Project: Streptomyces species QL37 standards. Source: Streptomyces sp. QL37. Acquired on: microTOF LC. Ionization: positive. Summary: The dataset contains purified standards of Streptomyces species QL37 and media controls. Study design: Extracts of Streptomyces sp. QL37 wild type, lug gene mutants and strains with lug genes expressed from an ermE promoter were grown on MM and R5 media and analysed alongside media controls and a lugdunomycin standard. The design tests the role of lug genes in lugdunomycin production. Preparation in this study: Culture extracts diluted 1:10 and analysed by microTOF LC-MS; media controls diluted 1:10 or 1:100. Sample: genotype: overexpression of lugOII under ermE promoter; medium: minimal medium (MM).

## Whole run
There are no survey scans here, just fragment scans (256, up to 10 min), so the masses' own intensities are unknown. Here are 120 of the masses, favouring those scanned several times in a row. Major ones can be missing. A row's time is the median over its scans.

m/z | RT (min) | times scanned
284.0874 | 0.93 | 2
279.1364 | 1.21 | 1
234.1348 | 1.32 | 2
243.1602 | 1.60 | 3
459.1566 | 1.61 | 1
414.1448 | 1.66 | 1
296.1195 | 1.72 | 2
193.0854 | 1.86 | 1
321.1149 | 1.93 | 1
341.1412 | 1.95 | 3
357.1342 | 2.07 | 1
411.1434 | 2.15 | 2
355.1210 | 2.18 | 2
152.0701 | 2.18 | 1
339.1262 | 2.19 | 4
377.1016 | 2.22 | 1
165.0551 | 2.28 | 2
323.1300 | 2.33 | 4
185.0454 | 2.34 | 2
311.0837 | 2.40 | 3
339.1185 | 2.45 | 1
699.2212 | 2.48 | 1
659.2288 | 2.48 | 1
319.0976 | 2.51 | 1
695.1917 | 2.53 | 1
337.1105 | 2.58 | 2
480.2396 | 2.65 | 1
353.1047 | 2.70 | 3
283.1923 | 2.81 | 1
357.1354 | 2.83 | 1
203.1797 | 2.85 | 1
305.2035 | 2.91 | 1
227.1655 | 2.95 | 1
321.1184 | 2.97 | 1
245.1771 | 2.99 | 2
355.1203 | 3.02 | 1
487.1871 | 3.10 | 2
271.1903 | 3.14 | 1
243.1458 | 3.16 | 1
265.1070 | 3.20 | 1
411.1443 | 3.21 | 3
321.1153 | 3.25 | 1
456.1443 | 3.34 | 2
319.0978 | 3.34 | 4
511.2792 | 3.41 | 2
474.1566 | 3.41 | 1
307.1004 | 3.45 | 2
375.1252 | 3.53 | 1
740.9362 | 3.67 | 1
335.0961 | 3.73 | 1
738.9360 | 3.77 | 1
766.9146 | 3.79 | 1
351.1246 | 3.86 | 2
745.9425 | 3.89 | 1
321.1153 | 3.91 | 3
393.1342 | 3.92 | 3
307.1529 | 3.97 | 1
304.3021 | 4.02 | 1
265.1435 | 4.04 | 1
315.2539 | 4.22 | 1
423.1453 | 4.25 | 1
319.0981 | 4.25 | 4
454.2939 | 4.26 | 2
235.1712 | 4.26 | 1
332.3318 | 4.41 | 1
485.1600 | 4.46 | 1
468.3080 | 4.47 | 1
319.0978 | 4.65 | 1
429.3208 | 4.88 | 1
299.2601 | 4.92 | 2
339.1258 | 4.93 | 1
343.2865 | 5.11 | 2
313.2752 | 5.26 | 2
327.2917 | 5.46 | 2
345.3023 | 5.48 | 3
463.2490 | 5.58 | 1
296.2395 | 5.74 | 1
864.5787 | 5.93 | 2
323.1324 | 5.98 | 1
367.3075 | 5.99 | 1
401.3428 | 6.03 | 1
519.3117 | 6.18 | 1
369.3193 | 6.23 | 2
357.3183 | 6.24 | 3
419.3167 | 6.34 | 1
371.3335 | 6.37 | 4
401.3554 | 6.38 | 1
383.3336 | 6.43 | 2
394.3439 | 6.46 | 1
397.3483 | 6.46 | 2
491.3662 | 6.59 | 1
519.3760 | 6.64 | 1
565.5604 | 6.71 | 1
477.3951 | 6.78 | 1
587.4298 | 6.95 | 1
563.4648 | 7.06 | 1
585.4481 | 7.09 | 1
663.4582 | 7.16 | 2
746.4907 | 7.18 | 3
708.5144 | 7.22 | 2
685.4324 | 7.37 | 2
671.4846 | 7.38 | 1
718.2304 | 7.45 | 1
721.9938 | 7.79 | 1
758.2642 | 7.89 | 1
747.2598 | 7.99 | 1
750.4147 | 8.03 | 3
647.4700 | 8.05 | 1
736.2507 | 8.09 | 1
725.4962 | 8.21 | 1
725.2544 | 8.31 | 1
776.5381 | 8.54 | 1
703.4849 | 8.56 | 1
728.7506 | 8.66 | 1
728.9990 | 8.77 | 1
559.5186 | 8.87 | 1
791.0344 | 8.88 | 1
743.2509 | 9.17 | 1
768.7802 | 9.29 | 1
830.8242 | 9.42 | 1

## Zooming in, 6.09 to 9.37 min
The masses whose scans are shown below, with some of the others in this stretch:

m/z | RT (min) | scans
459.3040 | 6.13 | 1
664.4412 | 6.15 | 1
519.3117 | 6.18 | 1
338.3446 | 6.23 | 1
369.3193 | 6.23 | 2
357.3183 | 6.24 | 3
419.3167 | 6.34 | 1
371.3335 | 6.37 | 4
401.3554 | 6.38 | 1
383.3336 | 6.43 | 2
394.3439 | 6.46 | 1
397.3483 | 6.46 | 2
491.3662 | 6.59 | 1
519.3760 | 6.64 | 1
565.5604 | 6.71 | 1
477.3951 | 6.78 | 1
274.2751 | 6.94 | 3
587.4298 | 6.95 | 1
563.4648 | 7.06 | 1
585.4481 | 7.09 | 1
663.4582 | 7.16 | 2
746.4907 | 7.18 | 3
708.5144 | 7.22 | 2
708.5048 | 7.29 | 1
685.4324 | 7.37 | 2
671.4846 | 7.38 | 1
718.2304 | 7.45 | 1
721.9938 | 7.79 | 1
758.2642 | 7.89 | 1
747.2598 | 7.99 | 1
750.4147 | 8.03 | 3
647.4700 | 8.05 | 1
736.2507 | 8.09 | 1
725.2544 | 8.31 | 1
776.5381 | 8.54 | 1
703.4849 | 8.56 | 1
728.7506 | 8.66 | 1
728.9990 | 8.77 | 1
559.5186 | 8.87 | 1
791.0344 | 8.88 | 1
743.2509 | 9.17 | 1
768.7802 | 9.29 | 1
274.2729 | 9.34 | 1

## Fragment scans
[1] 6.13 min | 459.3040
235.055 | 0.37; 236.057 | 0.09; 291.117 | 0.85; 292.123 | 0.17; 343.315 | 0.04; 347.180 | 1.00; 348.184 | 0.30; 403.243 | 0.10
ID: Likely formula C28H43O3P ([M+H]+, ion C28H44O3P+). Likely class: Benzene and substituted derivatives.
Peak assignments:
- m/z 291.117 C16H20O3P+
- m/z 347.180 C20H28O3P+
- m/z 403.243 C24H36O3P+ (C4H8 lost)
Ranked candidates for C28H43O3P [M+H]+:
- 0.49 bis(2,4-ditert-butylphenyl) hydrogen phosphite, CC(C)(C)c1ccc(OP(O)Oc2ccc(C(C)(C)C)cc2C(C)(C)C)c(C(C)(C)C)c1
- 0.03 bis(3,5-ditert-butylphenyl) hydrogen phosphite, CC(C)(C)c1cc(OP(O)Oc2cc(C(C)(C)C)cc(C(C)(C)C)c2)cc(C(C)(C)C)c1
- 0.03 bis(3,4-ditert-butylphenyl) hydrogen phosphite, CC(C)(C)c1ccc(OP(O)Oc2ccc(C(C)(C)C)c(C(C)(C)C)c2)cc1C(C)(C)C
- 0.45 something else

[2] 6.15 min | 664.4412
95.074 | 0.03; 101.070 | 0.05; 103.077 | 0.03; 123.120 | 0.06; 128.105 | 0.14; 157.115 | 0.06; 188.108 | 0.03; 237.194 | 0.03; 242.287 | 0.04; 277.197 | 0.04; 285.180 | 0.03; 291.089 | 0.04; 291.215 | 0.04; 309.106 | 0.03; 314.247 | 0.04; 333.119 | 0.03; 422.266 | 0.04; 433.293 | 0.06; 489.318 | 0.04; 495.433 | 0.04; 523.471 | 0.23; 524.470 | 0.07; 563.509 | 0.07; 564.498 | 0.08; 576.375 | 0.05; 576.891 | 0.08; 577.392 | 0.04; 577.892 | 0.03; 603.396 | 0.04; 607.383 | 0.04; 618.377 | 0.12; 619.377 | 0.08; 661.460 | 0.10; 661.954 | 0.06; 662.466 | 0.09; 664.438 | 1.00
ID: Losses from the precursor: C2H7N to 619.377. Low-mass fragments fit 101.070 C4H9N2O+.

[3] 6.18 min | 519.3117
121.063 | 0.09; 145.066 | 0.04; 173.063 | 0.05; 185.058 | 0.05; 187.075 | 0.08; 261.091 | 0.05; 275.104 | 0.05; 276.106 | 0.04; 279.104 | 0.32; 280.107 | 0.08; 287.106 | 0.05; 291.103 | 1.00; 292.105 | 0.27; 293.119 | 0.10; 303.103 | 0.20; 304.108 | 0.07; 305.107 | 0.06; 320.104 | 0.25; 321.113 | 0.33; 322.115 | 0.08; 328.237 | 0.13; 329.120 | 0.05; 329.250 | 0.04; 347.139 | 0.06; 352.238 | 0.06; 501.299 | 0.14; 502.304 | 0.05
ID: Losses from the precursor: H2O to 501.299.

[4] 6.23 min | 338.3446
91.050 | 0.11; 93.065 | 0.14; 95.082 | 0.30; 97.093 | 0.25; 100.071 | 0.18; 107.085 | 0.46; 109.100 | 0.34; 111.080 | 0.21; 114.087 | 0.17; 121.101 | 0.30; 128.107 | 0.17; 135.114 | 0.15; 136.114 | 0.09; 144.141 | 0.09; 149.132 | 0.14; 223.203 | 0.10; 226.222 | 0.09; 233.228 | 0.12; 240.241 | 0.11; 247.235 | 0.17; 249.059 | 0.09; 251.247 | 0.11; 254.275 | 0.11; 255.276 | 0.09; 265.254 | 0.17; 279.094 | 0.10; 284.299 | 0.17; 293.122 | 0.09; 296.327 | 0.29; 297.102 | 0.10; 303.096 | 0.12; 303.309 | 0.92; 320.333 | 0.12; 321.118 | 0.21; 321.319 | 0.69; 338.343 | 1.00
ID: Best ion formula, uncertain: C22H44NO+.

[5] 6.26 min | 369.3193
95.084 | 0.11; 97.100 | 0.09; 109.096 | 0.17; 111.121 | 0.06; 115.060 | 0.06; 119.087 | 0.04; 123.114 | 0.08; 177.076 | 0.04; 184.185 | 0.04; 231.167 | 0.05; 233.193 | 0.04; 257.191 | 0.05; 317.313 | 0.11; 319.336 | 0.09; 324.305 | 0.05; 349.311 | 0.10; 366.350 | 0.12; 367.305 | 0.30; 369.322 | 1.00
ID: Losses from the precursor: HF to 349.311. Low-mass fragments fit 97.100 C7H13+.

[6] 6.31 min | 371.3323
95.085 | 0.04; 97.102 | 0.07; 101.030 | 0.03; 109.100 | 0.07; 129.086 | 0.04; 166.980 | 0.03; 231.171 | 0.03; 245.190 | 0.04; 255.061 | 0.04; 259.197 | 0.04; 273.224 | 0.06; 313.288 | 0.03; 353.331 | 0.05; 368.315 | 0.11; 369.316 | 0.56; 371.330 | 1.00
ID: Ranked ion formulas (unconfirmed): C26H43O+, score 0.77. Under C26H43O+: assigned ions: 313.288 C23H37+, 273.224 C19H29O+, 245.190 C17H25O+, 109.100 C8H13+, 97.102 C7H13+, 95.085 C7H11+.

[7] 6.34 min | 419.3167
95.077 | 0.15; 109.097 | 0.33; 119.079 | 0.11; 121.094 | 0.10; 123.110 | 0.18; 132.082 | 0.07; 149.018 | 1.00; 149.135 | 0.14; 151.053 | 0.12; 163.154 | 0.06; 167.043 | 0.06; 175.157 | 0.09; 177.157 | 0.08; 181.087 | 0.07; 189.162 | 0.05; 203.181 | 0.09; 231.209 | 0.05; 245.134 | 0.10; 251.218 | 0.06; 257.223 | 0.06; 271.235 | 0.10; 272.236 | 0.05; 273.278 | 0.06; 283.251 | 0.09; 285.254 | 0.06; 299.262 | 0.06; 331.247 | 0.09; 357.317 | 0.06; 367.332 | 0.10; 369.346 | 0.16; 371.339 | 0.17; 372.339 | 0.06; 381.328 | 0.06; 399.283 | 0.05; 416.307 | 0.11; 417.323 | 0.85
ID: Best ion formula, uncertain: C26H43O4+. Much of the strong signal is not assigned to this ion.

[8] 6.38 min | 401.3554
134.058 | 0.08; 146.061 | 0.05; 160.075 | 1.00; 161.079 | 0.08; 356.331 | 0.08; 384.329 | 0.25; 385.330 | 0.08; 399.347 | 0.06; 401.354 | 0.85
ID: Tentatively 3-[2-(hexadecylamino)ethyl]-1H-indol-5-ol, CCCCCCCCCCCCCCCCNCCc1c[nH]c2ccc(O)cc12 or a related isomer (C26H44N2O, [M+H]+). Likely class: Indoles and derivatives.
Peak assignments:
- m/z 134.058 C8H8NO+
- m/z 146.061 C9H8NO+
- m/z 160.075 C10H10NO+
- m/z 356.331 C25H42N+ (CH3NO lost)
- m/z 384.329 C26H42NO+ (NH3 lost)

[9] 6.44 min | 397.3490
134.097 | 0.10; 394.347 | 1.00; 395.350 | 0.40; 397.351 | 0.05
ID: Best ion formula, uncertain: C28H45O+. This scan alone may not settle the call. Much of the strong signal is not assigned to this ion.

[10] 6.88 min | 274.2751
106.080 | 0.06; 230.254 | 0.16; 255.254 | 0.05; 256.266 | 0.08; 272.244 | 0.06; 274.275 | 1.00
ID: Best ion formula, uncertain: C16H36NO2+.

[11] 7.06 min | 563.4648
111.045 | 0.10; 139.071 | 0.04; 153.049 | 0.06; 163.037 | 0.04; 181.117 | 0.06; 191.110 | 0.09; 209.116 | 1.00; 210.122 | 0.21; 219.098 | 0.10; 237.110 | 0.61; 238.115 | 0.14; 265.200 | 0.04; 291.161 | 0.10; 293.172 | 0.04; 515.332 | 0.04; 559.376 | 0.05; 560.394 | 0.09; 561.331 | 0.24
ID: Likely formula C35H62O5 ([M+H]+, ion C35H63O5+). This scan alone may not settle the call.
Peak assignments:
- m/z 111.045 C6H7O2+
- m/z 163.037 C9H7O3+
- m/z 209.116 C12H17O3+
- m/z 237.110 C13H17O4+
- m/z 265.200 C13H29O5+
- m/z 291.161 C17H23O4+
- m/z 293.172 C17H25O4+

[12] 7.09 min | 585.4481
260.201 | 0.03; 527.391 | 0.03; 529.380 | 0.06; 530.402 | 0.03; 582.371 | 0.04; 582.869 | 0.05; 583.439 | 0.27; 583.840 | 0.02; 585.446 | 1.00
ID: Appears at about the same time as scan 11, and together they fit one molecule, C35H62O5, as [M+H]+ there and [M+Na]+ here. So this ion is probably C35H62NaO5+.

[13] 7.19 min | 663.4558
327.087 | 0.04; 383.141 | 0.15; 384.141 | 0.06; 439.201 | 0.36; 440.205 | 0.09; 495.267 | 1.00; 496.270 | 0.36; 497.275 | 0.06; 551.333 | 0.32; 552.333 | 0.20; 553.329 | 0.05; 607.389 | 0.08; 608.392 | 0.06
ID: C42H63O4P, seen as [M+H]+. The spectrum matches Tris(2,4-di-tert-butylphenyl)phosphate, CC(C)(C)c1ccc(OP(=O)(Oc2ccc(C(C)(C)C)cc2C(C)(C)C)Oc2ccc(C(C)(C)C)cc2C(C)(C)C)c(C(C)(C)C)c1 (MSI level 2).
Peak assignments:
- m/z 383.141 C22H24O4P+
- m/z 439.201 C26H32O4P+
- m/z 495.267 C30H40O4P+
- m/z 551.333 C34H48O4P+
- m/z 607.389 C38H56O4P+ (C4H8 lost)

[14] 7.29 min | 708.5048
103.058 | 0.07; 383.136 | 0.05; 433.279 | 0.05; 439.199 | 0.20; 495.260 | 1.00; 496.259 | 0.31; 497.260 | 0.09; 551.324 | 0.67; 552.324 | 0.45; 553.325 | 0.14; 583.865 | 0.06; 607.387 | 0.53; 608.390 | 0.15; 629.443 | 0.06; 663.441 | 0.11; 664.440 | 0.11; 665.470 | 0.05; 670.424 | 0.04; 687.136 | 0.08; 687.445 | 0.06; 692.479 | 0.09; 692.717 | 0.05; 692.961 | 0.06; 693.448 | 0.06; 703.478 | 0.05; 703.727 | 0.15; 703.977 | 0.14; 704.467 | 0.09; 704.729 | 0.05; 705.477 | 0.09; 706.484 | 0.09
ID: Losses from the precursor: C2H7N to 663.441. Ranked ion formulas (unconfirmed): C40H70NO9+, score 0.13.

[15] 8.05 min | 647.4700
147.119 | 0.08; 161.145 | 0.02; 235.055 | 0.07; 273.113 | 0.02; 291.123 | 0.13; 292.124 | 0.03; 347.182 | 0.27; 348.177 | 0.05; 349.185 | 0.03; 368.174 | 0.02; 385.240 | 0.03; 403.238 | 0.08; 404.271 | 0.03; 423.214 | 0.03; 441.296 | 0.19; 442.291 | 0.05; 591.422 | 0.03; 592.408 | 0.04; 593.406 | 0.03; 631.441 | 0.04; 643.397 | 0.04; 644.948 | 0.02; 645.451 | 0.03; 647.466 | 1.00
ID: Tentatively Irgafos 168, CC(C)(C)c1ccc(OP(Oc2ccc(C(C)(C)C)cc2C(C)(C)C)Oc2ccc(C(C)(C)C)cc2C(C)(C)C)c(C(C)(C)C)c1 (C42H63O3P, [M+H]+). This scan alone may not settle the call.
Peak assignments:
- m/z 147.119 C11H15+
- m/z 347.182 C27H23+
- m/z 403.238 C24H36O3P+
- m/z 593.406 C38H58O3P+ (C4H6 lost)
- m/z 647.466 C42H64O3P+ (precursor)
Ranked candidates for C42H63O3P [M+H]+:
- 0.53 Irgafos 168, CC(C)(C)c1ccc(OP(Oc2ccc(C(C)(C)C)cc2C(C)(C)C)Oc2ccc(C(C)(C)C)cc2C(C)(C)C)c(C(C)(C)C)c1
- 0.47 something else

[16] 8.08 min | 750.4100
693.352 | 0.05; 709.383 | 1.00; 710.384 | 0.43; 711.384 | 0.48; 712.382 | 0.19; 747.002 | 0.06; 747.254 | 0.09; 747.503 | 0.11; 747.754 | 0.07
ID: Ranked ion formulas (unconfirmed): C39H60NO13+, score 0.11.

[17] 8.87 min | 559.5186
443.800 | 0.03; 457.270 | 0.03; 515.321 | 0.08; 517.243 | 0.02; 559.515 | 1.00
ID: The ion is C34H68N2NaO2+. This ion alone may not settle the call.

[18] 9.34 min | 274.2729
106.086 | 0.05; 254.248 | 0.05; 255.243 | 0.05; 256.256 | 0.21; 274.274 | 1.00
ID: The ion is C16H36NO2+.

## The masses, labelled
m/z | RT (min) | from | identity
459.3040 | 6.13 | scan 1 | probably C28H43O3P [M+H]+
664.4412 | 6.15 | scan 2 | unlabelled
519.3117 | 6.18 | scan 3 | unlabelled
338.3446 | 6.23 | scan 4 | tentatively C22H44NO+
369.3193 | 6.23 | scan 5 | unlabelled
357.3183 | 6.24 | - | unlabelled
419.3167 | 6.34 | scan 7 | tentatively C26H43O4+ (the spectrum may be mixed)
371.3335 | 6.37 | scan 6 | unlabelled
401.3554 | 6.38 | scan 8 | tentatively 3-[2-(hexadecylamino)ethyl]-1H-indol-5-ol or an isomer, C26H44N2O [M+H]+
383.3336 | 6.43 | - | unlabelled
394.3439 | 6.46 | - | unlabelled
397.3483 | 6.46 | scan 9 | tentatively C28H45O+ (the spectrum may be mixed)
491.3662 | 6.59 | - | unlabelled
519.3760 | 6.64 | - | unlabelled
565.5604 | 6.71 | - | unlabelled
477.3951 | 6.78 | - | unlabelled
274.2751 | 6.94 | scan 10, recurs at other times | tentatively C16H36NO2+ (perhaps background, or a peak's tail)
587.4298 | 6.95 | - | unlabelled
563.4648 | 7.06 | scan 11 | probably C35H62O5 [M+H]+
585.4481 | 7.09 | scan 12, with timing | probably [M+Na]+ of the molecule that gives 563.4648 (C35H62O5)
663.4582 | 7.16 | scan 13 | putatively Tris(2,4-di-tert-butylphenyl)phosphate, C42H63O4P [M+H]+, usually a lab contaminant
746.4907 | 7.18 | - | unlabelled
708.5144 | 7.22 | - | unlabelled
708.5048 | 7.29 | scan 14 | unlabelled
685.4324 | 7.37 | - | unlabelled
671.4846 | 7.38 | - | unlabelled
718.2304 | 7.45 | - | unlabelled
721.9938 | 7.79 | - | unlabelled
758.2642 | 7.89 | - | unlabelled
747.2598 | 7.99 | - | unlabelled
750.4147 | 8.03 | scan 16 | unlabelled
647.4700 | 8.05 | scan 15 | tentatively Irgafos 168, C42H63O3P [M+H]+, usually a lab contaminant
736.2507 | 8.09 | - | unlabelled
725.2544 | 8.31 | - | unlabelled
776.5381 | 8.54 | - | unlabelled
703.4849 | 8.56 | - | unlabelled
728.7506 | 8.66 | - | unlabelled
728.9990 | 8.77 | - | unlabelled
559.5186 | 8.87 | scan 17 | probably C34H68N2NaO2+
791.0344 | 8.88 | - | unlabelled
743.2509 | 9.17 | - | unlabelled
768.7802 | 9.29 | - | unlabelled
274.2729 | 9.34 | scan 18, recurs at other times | probably C16H36NO2+ (perhaps background, or a peak's tail)

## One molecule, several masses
- At 7.06 min, 2 masses probably come from one molecule, C35H62O5: 563.4648 [M+H]+ and 585.4481 [M+Na]+.